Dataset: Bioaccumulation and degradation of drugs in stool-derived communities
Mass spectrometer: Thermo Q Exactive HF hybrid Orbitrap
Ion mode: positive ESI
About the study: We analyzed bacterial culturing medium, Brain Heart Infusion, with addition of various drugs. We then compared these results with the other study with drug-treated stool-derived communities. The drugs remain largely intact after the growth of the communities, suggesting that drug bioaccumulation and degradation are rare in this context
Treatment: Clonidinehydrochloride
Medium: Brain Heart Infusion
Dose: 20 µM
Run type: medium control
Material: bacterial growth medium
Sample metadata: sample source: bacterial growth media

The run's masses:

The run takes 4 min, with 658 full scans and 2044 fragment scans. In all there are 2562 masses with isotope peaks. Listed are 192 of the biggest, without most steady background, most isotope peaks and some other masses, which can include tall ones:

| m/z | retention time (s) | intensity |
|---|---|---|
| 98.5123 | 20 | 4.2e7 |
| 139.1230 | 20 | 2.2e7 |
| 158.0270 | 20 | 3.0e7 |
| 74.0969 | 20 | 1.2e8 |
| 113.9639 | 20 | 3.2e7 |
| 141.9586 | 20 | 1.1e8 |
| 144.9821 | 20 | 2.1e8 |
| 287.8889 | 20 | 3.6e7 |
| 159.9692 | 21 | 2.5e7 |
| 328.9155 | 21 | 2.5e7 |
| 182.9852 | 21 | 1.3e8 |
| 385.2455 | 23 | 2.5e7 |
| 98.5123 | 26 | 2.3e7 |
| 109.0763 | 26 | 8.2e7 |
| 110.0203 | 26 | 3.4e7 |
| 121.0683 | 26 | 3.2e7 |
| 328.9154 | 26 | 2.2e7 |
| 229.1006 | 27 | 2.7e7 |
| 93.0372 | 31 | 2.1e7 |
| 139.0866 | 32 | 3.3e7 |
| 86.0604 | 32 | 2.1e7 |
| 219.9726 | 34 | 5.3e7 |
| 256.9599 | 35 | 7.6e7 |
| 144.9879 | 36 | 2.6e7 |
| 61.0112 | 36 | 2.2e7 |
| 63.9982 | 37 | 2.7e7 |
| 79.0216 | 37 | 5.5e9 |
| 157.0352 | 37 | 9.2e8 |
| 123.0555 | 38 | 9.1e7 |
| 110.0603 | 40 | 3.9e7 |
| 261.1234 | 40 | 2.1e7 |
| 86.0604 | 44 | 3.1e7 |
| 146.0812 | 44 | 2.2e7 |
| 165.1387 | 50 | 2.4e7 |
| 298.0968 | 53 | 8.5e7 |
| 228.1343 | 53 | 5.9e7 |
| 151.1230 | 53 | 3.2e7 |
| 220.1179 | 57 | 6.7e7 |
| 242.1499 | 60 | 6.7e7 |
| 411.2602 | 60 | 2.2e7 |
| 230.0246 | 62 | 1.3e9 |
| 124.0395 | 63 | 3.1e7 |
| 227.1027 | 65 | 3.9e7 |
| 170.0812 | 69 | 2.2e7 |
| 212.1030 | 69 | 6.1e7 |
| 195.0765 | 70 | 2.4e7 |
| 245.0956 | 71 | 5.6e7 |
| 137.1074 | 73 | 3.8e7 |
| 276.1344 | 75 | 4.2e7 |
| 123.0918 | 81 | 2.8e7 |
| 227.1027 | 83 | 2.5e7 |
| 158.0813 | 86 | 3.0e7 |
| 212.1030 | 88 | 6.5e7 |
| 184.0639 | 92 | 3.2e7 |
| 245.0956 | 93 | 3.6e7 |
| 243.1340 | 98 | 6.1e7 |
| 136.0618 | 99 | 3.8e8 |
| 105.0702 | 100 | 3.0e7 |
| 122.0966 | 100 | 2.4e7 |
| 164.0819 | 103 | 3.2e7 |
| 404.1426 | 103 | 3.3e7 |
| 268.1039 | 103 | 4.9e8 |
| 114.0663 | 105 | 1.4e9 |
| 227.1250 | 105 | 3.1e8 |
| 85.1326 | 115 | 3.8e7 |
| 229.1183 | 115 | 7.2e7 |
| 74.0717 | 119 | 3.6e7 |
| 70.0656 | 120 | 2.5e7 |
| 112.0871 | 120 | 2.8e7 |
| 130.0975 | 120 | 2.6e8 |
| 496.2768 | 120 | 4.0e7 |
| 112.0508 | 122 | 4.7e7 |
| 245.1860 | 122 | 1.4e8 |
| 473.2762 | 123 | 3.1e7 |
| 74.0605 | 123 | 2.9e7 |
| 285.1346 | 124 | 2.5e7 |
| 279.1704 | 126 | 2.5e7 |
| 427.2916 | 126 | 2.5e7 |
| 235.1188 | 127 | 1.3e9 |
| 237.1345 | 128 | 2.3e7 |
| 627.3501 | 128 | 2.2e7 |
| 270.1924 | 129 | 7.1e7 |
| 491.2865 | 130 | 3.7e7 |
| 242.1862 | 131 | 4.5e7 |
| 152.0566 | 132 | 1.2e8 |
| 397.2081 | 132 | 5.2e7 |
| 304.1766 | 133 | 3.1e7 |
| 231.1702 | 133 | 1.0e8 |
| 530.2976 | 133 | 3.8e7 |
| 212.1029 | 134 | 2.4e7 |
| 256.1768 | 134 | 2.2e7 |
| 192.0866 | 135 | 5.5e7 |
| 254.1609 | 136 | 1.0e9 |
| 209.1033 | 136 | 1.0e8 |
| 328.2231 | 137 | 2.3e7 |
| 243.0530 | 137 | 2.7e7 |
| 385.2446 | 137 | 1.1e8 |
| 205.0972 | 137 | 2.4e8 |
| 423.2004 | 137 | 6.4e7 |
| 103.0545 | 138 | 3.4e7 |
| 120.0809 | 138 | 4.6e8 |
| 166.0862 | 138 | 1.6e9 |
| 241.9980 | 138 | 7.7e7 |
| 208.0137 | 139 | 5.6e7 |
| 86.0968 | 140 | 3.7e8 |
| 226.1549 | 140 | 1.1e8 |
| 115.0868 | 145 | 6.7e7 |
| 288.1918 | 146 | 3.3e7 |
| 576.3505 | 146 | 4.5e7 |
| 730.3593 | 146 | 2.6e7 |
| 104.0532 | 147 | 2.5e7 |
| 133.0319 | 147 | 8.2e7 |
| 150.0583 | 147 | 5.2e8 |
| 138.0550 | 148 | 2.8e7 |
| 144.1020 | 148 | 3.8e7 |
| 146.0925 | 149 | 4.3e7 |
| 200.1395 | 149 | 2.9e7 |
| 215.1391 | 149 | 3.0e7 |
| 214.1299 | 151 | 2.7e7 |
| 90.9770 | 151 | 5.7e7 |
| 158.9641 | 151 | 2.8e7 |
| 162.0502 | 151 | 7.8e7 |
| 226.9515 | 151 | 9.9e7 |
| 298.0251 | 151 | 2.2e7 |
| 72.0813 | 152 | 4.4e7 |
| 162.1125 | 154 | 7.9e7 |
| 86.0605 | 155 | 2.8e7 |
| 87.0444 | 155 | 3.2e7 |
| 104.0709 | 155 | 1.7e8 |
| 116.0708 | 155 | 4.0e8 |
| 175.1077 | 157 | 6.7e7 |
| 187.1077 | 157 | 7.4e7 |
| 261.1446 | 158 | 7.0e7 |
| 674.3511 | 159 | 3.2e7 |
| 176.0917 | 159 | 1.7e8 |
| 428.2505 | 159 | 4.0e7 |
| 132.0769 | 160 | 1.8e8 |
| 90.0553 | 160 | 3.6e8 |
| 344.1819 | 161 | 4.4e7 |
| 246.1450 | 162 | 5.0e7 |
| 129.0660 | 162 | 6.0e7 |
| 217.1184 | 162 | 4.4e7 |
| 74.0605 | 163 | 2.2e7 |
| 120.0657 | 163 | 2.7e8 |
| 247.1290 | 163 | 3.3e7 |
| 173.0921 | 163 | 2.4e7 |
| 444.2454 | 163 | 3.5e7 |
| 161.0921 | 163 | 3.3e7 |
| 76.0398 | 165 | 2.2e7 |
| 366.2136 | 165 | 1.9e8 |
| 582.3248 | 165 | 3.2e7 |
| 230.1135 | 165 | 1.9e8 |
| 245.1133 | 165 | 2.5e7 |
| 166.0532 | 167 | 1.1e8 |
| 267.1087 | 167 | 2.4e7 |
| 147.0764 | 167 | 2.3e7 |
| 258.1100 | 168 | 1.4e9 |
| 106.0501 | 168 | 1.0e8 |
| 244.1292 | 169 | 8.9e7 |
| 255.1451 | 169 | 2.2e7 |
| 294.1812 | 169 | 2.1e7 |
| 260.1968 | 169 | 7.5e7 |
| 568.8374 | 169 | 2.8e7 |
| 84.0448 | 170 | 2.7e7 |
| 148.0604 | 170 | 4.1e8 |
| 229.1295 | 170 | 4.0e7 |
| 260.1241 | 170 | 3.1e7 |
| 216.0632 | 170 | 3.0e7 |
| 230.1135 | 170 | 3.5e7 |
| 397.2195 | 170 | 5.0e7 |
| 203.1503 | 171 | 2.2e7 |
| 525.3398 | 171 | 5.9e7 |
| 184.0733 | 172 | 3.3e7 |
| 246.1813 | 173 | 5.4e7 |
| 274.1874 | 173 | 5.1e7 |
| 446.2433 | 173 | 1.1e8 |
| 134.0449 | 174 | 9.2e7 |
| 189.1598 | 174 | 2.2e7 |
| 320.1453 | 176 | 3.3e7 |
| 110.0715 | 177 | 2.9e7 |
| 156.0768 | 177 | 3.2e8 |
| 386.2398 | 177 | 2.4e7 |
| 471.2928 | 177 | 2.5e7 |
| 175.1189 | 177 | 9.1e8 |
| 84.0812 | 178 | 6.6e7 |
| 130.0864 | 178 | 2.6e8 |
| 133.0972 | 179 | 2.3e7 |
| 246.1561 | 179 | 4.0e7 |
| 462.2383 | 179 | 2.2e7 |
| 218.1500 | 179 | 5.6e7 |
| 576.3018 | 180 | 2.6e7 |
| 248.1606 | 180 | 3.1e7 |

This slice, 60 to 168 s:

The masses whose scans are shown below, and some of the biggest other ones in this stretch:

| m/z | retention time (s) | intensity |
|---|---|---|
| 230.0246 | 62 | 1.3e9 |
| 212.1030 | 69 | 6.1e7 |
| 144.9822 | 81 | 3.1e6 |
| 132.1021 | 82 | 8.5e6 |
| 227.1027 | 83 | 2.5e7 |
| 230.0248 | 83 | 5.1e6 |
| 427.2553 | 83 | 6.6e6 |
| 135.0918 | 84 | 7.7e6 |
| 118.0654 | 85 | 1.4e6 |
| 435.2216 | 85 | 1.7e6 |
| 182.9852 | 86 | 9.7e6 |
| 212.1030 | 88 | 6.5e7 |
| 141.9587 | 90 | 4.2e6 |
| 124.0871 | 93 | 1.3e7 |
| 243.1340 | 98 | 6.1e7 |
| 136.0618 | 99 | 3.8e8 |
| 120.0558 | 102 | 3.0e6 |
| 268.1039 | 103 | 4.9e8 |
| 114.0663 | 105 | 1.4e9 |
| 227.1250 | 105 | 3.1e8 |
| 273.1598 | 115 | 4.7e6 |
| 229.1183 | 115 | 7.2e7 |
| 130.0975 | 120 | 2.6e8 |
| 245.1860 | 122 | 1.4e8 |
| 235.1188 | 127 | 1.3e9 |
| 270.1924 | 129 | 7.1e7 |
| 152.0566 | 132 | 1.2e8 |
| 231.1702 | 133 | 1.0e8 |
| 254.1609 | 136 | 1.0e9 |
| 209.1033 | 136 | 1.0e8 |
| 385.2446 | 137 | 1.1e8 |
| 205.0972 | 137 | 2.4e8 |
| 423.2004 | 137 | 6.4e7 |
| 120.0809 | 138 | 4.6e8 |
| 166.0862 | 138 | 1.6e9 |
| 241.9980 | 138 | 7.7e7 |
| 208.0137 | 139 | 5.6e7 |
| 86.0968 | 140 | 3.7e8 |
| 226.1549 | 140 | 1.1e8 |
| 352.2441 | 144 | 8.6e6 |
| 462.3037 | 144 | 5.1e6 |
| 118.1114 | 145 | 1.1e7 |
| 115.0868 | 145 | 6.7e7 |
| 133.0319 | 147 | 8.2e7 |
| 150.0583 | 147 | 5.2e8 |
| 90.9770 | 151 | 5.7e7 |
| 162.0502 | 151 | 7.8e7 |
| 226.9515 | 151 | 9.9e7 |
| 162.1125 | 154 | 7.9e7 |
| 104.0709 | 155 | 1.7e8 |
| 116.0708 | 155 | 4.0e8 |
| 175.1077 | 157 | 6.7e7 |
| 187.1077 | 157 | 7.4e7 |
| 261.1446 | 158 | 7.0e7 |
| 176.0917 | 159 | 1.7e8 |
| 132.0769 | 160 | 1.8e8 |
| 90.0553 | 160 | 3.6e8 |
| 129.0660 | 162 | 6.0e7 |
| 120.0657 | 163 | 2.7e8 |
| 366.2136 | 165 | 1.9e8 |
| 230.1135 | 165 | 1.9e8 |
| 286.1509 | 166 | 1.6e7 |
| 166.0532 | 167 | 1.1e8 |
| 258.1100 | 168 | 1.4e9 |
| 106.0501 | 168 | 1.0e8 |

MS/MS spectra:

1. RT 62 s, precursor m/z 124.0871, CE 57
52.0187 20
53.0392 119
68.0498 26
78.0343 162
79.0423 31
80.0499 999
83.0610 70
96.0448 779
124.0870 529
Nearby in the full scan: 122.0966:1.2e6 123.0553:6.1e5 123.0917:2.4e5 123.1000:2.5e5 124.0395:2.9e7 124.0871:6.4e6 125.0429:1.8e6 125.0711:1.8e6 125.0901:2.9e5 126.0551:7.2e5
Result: Ion C6H10N3+, likely [M+H]+ of C6H9N3; structure open.
Peak formulas, by exact mass:
53.0392: C4H5+ (C2H5N3 lost)
78.0343: C5H4N+ (CH6N2 lost)
80.0499: C5H6N+ (CH4N2 lost)
83.0610: C4H7N2+ (C2H3N lost)
124.0870: precursor
Candidates for C6H9N3 [M+H]+, with the chance of each:
benzene-1,3,5-triamine, Nc1cc(N)cc(N)c1: 0.12
2,5-dimethylpyrimidin-4-amine, Cc1ncc(C)c(N)n1: 0.05
2-amino-4,6-dimethylpyrimidine, Cc1cc(C)nc(N)n1: 0.04
other: 0.79

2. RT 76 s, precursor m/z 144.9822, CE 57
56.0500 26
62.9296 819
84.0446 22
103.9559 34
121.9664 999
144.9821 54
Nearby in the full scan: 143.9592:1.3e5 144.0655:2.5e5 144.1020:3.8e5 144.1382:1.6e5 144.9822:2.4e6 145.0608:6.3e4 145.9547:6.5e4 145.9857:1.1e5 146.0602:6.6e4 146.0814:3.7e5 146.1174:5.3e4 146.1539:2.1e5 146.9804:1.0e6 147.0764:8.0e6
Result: Reads as inorganic or metal-containing ion.

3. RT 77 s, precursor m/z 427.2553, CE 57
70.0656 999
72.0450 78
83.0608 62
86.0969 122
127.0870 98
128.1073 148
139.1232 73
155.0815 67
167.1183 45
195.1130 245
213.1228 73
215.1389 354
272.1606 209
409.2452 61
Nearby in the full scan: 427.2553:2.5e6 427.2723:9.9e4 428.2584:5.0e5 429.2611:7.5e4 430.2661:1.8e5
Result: Ion C20H35N4O6+, likely [M+H]+ of C20H34N4O6; structure open. Class: Polypeptides.
Peak formulas, by exact mass:
70.0656: C4H8N+
72.0450: C3H6NO+
83.0608: C4H7N2+
86.0969: C5H12N+
127.0870: C6H11N2O+
128.1073: C7H14NO+
139.1232: C8H15N2+
155.0815: C7H11N2O2+
167.1183: C9H15N2O+
195.1130: C10H15N2O2+
215.1389: C10H19N2O3+
272.1606: C12H22N3O4+
409.2452: C20H33N4O5+ (H2O lost)
Candidates for C20H34N4O6 [M+H]+, with the chance of each:
CC(=O)NC(CC(C)C)C(=O)NCC(=O)N1CCCC1C(=O)NC(C(=O)O)C(C)C (in silico): 0.12
other: 0.88

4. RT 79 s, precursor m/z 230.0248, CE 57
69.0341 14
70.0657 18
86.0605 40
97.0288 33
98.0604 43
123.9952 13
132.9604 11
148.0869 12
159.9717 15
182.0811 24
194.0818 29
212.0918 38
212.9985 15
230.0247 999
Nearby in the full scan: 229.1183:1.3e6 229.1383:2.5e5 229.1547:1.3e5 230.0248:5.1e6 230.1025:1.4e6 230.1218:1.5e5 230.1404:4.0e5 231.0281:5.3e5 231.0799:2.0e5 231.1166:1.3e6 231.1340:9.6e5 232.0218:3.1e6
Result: Ion formula C9H10Cl2N3+; adduct and structure open. A better scan would help confirm this.

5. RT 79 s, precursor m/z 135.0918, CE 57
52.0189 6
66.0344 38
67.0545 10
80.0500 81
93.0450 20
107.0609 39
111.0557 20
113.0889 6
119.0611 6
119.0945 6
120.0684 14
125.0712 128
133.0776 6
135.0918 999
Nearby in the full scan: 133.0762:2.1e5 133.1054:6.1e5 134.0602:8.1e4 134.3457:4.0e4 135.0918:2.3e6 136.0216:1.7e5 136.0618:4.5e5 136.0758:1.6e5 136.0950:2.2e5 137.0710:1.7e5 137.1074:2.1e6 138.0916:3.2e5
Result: Ion C8H11N2+, likely [M+H]+ of C8H10N2; structure open.
Peak formulas, by exact mass:
52.0189: C3H2N+ (C5H9N lost)
66.0344: C4H4N+ (C4H7N lost)
67.0545: C5H7+ (C3H4N2 lost)
80.0500: C5H6N+ (C3H5N lost)
93.0450: C5H5N2+ (C3H6 lost)
107.0609: C6H7N2+ (C2H4 lost)
119.0611: C7H7N2+ (CH4 lost)
120.0684: C7H8N2+•
135.0918: precursor
Candidates for C8H10N2 [M+H]+, with the chance of each:
5,6,7,8-tetrahydroquinoxaline, c1cnc2c(n1)CCCC2: 0.12
2-Allyl-6-methylpyrazine, C=CCc1cncc(C)n1: 0.06
other: 0.82

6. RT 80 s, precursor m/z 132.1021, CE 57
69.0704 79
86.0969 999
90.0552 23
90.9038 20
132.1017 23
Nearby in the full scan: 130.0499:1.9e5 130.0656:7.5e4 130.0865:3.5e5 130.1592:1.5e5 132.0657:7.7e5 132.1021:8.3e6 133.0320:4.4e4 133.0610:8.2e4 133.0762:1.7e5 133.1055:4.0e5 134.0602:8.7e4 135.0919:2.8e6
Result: Tentatively Leucine, CC(C)CC(N)C(=O)O or a related isomer (C6H13NO2, [M+H]+).
Peak formulas, by exact mass:
69.0704: C5H9+ (CH5NO2 lost)
86.0969: C5H12N+ (CH2O2 lost)
132.1017: precursor
Candidates for C6H13NO2 [M+H]+, with the chance of each:
Leucine, CC(C)CC(N)C(=O)O: 0.15
Isoleucine, CCC(C)C(N)C(=O)O: 0.10
other: 0.75

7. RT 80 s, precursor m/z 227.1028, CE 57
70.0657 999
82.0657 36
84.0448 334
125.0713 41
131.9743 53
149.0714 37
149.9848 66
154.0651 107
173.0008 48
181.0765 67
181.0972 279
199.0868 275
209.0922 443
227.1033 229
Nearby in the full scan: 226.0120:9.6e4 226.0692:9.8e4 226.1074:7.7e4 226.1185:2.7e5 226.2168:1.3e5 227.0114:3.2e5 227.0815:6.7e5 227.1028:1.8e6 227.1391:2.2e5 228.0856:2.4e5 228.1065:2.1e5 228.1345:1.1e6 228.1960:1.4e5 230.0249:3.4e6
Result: Tentatively Cyclo(Pro-Glu), O=C(O)CCC1NC(=O)C2CCCN2C1=O or a related isomer (C10H14N2O4, [M+H]+).
Peak formulas, by exact mass:
70.0657: C4H8N+
84.0448: C4H6NO+
125.0713: C6H9N2O+
181.0972: C9H13N2O2+ (CH2O2 lost)
209.0922: C10H13N2O3+ (H2O lost)
227.1033: precursor

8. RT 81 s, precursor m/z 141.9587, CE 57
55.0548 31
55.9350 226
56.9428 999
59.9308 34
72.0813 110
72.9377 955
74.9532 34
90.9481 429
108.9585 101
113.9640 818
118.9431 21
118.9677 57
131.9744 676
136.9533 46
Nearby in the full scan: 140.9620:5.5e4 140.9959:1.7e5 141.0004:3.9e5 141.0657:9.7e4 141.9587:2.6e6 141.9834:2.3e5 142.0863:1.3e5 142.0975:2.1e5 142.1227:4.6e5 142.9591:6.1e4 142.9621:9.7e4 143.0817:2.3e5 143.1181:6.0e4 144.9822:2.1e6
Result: Reads as inorganic or metal-containing ion.

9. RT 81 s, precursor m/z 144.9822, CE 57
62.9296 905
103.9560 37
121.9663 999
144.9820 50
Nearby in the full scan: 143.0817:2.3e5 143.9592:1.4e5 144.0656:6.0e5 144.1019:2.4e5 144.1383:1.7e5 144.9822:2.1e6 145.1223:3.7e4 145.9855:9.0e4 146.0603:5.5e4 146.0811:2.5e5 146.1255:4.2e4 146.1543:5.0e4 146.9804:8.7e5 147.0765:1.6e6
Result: Reads as inorganic or metal-containing ion.

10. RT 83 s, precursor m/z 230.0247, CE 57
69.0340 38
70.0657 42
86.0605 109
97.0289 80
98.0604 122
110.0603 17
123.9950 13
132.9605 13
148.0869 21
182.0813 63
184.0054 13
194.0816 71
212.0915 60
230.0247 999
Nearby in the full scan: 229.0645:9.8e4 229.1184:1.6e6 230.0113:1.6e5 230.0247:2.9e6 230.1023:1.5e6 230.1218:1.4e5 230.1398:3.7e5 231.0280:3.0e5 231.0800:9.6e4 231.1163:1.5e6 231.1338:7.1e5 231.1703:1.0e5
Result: Ion formula C9H10Cl2N3+; adduct and structure open. A better scan would help confirm this.

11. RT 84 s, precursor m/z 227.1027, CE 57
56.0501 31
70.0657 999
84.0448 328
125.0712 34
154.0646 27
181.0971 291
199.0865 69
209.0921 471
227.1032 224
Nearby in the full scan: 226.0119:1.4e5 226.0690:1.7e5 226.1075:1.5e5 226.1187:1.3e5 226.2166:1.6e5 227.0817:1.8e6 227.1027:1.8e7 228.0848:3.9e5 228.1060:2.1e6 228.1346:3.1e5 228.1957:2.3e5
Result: Tentatively Cyclo(Pro-Glu), O=C(O)CCC1NC(=O)C2CCCN2C1=O or a related isomer (C10H14N2O4, [M+H]+). Class: Carboxylic acids and derivatives.
Peak formulas, by exact mass:
70.0657: C4H8N+
84.0448: C4H6NO+
181.0971: C9H13N2O2+ (CH2O2 lost)
209.0921: C10H13N2O3+ (H2O lost)
227.1032: precursor

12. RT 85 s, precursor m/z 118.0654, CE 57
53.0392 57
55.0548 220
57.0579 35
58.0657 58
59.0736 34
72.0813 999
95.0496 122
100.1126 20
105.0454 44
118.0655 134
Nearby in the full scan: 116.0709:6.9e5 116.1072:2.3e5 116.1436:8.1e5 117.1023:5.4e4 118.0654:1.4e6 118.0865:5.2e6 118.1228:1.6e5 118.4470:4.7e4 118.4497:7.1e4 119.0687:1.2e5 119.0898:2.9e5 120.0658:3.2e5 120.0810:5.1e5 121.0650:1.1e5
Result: Ion formula C8H8N+; adduct and structure open. Much of the strong signal is not assigned to this ion. The spectrum may be mixed.

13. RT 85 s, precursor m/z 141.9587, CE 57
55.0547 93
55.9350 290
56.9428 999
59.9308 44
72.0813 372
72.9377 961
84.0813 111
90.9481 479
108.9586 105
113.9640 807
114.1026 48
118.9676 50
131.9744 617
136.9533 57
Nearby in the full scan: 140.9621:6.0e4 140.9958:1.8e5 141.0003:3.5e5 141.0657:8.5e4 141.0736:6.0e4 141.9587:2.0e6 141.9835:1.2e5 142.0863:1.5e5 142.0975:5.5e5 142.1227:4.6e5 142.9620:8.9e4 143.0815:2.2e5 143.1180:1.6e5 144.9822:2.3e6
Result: Reads as inorganic or metal-containing ion.

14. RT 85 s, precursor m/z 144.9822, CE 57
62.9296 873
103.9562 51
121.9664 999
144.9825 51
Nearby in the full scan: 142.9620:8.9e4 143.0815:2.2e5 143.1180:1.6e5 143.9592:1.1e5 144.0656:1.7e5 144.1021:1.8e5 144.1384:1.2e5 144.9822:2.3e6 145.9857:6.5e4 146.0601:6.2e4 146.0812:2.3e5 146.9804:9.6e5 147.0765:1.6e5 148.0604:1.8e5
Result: Reads as inorganic or metal-containing ion.

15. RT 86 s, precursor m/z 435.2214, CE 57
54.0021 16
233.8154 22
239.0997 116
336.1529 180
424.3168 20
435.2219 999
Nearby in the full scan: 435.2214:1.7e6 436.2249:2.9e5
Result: Ion C19H32N4NaO6+, likely [M+Na]+ of C19H32N4O6; structure open. Another ion of the same compound would help confirm this.
Peak formulas, by exact mass:
239.0997: C6H15N4O6+
336.1529: C14H23N3NaO5+ (C5H9NO lost)
435.2219: precursor

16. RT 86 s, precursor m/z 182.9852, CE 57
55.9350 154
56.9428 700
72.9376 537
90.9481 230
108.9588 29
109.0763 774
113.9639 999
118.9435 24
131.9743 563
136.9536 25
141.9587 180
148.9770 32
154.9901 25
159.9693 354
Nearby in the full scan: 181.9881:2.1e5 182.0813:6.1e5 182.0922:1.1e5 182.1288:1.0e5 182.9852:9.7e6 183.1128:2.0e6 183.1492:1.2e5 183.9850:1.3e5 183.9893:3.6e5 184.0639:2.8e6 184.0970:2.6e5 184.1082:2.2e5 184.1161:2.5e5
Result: Reads as inorganic or metal-containing ion.

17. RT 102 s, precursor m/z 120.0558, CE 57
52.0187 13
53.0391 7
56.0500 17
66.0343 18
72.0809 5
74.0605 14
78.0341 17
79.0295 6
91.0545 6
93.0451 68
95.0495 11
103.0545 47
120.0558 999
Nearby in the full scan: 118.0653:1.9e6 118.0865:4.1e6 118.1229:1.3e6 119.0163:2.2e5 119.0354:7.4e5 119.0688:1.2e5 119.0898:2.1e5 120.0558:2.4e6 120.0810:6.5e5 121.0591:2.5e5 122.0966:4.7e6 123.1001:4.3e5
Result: Ion C6H6N3+, likely [M+H]+ of C6H5N3; structure open.
Peak formulas, by exact mass:
52.0187: C3H2N+ (C3H4N2 lost)
53.0391: C4H5+ (C2HN3 lost)
66.0343: C4H4N+ (C2H2N2 lost)
78.0341: C5H4N+ (CH2N2 lost)
79.0295: C4H3N2+ (C2H3N lost)
93.0451: C5H5N2+ (HCN lost)
120.0558: precursor
Candidates for C6H5N3 [M+H]+, with the chance of each:
1H-imidazo[4,5-b]pyridine, c1cnc2nc[nH]c2c1: 0.13
1H-pyrrolo[3,2-b]pyrrol-5-imine, N=C1C=c2[nH]ccc2=N1: 0.03
other: 0.84

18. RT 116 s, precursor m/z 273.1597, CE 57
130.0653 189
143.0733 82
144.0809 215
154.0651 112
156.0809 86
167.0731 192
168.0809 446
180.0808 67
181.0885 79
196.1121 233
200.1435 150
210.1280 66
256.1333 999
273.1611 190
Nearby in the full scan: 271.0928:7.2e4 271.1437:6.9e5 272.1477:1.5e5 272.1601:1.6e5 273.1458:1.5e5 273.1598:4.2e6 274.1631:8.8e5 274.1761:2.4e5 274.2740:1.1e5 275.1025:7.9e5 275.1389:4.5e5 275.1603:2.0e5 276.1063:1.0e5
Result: Ion C16H21N2O2+, likely [M+H]+ of C16H20N2O2; structure open.
Peak formulas, by exact mass:
130.0653: C9H8N+
144.0809: C10H10N+
154.0651: C11H8N+
156.0809: C11H10N+
167.0731: C12H9N+•
168.0809: C12H10N+
180.0808: C13H10N+
196.1121: C14H14N+ (C2H7NO2 lost)
200.1435: C14H18N+ (C2H3NO2 lost)
210.1280: C15H16N+ (CH5NO2 lost)
256.1333: C16H18NO2+ (NH3 lost)
273.1611: precursor
Candidates for C16H20N2O2 [M+H]+, with the chance of each:
CC(C)CC1NC(C(=O)O)Cc2c1[nH]c1ccccc21: 0.25
CCCCC1NC(C(=O)O)Cc2c1[nH]c1ccccc21: 0.06
CC(C)=CCc1[nH]c2ccccc2c1CC(N)C(=O)O: 0.04
other: 0.65

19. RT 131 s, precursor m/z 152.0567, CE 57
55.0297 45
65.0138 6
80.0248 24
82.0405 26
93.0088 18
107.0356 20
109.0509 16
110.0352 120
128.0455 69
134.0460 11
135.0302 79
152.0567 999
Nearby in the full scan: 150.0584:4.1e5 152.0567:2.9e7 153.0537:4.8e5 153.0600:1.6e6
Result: Level 2: guanine | C5H5N5O | [M+H]+ | Nc1nc2nc[nH]c2c(=O)[nH]1.
Peak formulas, by exact mass:
55.0297: C2H3N2+ (C3H3N3O lost)
65.0138: C3HN2+ (C2H5N3O lost)
80.0248: C3H2N3+ (C2H4N2O lost)
82.0405: C3H4N3+ (C2H2N2O lost)
93.0088: C4HN2O+ (CH5N3 lost)
107.0356: C4H3N4+ (CH3NO lost)
110.0352: C4H4N3O+ (CH2N2 lost)
135.0302: C5H3N4O+ (NH3 lost)
152.0567: precursor

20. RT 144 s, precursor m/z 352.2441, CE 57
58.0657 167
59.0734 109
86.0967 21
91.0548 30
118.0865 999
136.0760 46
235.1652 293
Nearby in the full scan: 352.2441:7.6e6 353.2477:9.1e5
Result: Fragments with one fitting formula: 118.0865 C5H12NO2+, 58.0657 C3H8N+. Tentative formulas, best first: C15H34N3O6+ 0.12. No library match.

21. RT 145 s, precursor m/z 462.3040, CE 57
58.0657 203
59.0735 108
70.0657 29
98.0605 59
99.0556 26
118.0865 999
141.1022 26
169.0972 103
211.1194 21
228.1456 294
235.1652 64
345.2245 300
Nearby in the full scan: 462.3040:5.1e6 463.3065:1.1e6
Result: Fragments with one fitting formula: 169.0972 C8H13N2O2+, 118.0865 C5H12NO2+, 98.0605 C5H8NO+, 58.0657 C3H8N+. Tentative formulas, best first: C19H40N7O6+ 0.08. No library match.

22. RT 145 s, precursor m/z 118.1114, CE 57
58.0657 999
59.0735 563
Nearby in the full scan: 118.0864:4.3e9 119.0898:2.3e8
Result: Reads as multiply charged ion. Another ion of the same compound would help confirm this. The spectrum may be mixed.

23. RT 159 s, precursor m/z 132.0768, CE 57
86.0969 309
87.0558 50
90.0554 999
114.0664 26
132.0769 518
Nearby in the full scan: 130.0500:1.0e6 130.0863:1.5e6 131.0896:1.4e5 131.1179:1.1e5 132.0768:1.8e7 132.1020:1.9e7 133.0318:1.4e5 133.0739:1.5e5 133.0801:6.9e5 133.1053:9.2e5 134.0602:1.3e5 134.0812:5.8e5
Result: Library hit: Creatine; C4H9N3O2; [M+H]+; CN(CC(=O)O)C(=N)N.
Peak formulas, by exact mass:
87.0558: C3H7N2O+ (CH3NO lost)
90.0554: C3H8NO2+ (CH2N2 lost)
114.0664: C4H8N3O+ (H2O lost)
132.0769: precursor

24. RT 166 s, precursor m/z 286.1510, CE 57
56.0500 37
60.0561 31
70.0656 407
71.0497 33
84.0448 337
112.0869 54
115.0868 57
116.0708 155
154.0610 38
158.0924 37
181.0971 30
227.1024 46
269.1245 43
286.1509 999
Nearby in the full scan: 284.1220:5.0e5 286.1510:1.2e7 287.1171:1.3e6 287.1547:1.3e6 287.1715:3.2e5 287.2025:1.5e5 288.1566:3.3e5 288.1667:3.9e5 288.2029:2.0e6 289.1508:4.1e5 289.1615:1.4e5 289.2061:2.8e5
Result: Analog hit: Pyroglutamylisoleucylarginine | CCC(C)C(NC(=O)C1CCC(=O)N1)C(=O)NC(CCCN=C(N)N)C(=O)O | [M+H]+ | delta -113.0841 | -C6H11NO. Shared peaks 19, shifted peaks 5. Formula C11H19N5O4, [M+H]+. The link is tentative.
Peak formulas, by exact mass:
56.0500: C3H6N+
70.0656: C4H8N+
71.0497: C4H7O+
84.0448: C4H6NO+
112.0869: C5H10N3+
115.0868: C5H11N2O+
116.0708: C5H10NO2+
158.0924: C6H12N3O2+
269.1245: C11H17N4O4+ (NH3 lost)
286.1509: precursor

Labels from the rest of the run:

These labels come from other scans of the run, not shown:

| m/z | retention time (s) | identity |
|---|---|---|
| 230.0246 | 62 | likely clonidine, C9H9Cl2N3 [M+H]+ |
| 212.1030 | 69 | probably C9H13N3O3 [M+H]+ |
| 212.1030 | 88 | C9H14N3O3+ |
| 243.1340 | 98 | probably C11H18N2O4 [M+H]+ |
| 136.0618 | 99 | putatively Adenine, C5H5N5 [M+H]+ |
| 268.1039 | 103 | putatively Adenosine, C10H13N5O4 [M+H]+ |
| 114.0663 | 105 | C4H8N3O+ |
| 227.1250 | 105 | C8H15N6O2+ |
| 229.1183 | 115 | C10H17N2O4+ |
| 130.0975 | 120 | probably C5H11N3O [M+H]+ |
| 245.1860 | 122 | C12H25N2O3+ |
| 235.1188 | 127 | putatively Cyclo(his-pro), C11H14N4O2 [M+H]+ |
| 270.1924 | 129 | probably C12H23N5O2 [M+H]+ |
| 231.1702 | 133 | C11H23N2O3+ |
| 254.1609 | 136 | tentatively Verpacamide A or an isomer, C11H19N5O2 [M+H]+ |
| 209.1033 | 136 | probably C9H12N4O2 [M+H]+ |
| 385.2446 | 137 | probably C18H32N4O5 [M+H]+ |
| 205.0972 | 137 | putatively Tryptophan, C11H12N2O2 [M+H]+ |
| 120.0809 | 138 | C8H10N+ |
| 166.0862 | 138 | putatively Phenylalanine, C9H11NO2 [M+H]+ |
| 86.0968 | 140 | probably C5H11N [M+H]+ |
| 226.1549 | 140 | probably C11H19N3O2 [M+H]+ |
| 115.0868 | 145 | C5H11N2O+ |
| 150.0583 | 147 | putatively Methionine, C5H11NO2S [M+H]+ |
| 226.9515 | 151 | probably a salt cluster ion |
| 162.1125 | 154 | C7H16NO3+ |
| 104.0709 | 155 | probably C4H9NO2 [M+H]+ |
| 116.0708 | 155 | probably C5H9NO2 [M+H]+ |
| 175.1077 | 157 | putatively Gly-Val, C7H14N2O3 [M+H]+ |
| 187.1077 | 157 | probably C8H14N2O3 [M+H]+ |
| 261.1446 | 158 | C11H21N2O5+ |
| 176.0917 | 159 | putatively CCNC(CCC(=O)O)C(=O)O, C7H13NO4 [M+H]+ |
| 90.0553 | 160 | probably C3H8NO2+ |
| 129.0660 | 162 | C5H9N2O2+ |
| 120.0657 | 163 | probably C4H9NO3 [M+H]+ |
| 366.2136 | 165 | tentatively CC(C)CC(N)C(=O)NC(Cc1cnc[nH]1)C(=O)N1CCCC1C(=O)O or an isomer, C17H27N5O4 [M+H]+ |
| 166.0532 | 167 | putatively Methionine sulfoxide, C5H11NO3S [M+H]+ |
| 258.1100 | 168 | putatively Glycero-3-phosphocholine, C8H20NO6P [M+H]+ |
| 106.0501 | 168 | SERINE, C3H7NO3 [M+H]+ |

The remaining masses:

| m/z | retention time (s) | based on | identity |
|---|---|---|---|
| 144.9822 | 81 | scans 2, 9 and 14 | probably an inorganic or metal-containing ion |
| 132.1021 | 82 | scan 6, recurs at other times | tentatively Leucine or an isomer, C6H13NO2 [M+H]+ (perhaps background, or a peak's tail) |
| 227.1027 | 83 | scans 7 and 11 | tentatively Cyclo(Pro-Glu) or an isomer, C10H14N2O4 [M+H]+ |
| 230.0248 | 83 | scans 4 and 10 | probably C9H10Cl2N3+ |
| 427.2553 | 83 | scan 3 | probably C20H34N4O6 [M+H]+ |
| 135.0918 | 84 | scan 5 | probably C8H10N2 [M+H]+ |
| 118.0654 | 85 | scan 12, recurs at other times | probably C8H8N+ (the spectrum may be mixed) (perhaps background, or a peak's tail) |
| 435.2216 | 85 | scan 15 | probably C19H32N4O6 [M+Na]+ |
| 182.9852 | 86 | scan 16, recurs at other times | probably an inorganic or metal-containing ion (perhaps background, or a peak's tail) |
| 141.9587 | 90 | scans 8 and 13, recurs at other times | probably an inorganic or metal-containing ion (perhaps background, or a peak's tail) |
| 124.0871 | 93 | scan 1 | probably C6H9N3 [M+H]+ |
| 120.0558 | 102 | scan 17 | probably C6H5N3 [M+H]+ |
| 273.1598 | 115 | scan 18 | probably C16H20N2O2 [M+H]+ |
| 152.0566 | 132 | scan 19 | putatively guanine, C5H5N5O [M+H]+ |
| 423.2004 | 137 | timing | probably [M+K]+ of the molecule that gives 385.2446 (C18H32N4O5) |
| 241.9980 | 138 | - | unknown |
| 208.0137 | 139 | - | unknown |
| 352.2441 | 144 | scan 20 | unknown |
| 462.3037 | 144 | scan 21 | unknown |
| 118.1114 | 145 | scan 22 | probably a multiply charged ion |
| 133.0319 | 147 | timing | probably [M+H-NH3]+ of the molecule that gives 150.0583 (putatively Methionine) |
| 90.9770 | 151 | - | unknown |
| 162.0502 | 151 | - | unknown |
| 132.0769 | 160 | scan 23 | putatively Creatine, C4H9N3O2 [M+H]+ |
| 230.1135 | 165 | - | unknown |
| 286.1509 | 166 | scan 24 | probably C11H19N5O4 [M+H]+ |

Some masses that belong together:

- At 137 s, 2 masses probably come from one molecule, C18H32N4O5: 385.2446 [M+H]+ and 423.2004 [M+K]+.
- At 147 s, 2 masses probably come from one molecule, putatively Methionine (C5H11NO2S): 150.0583 [M+H]+ and 133.0319 [M+H-NH3]+.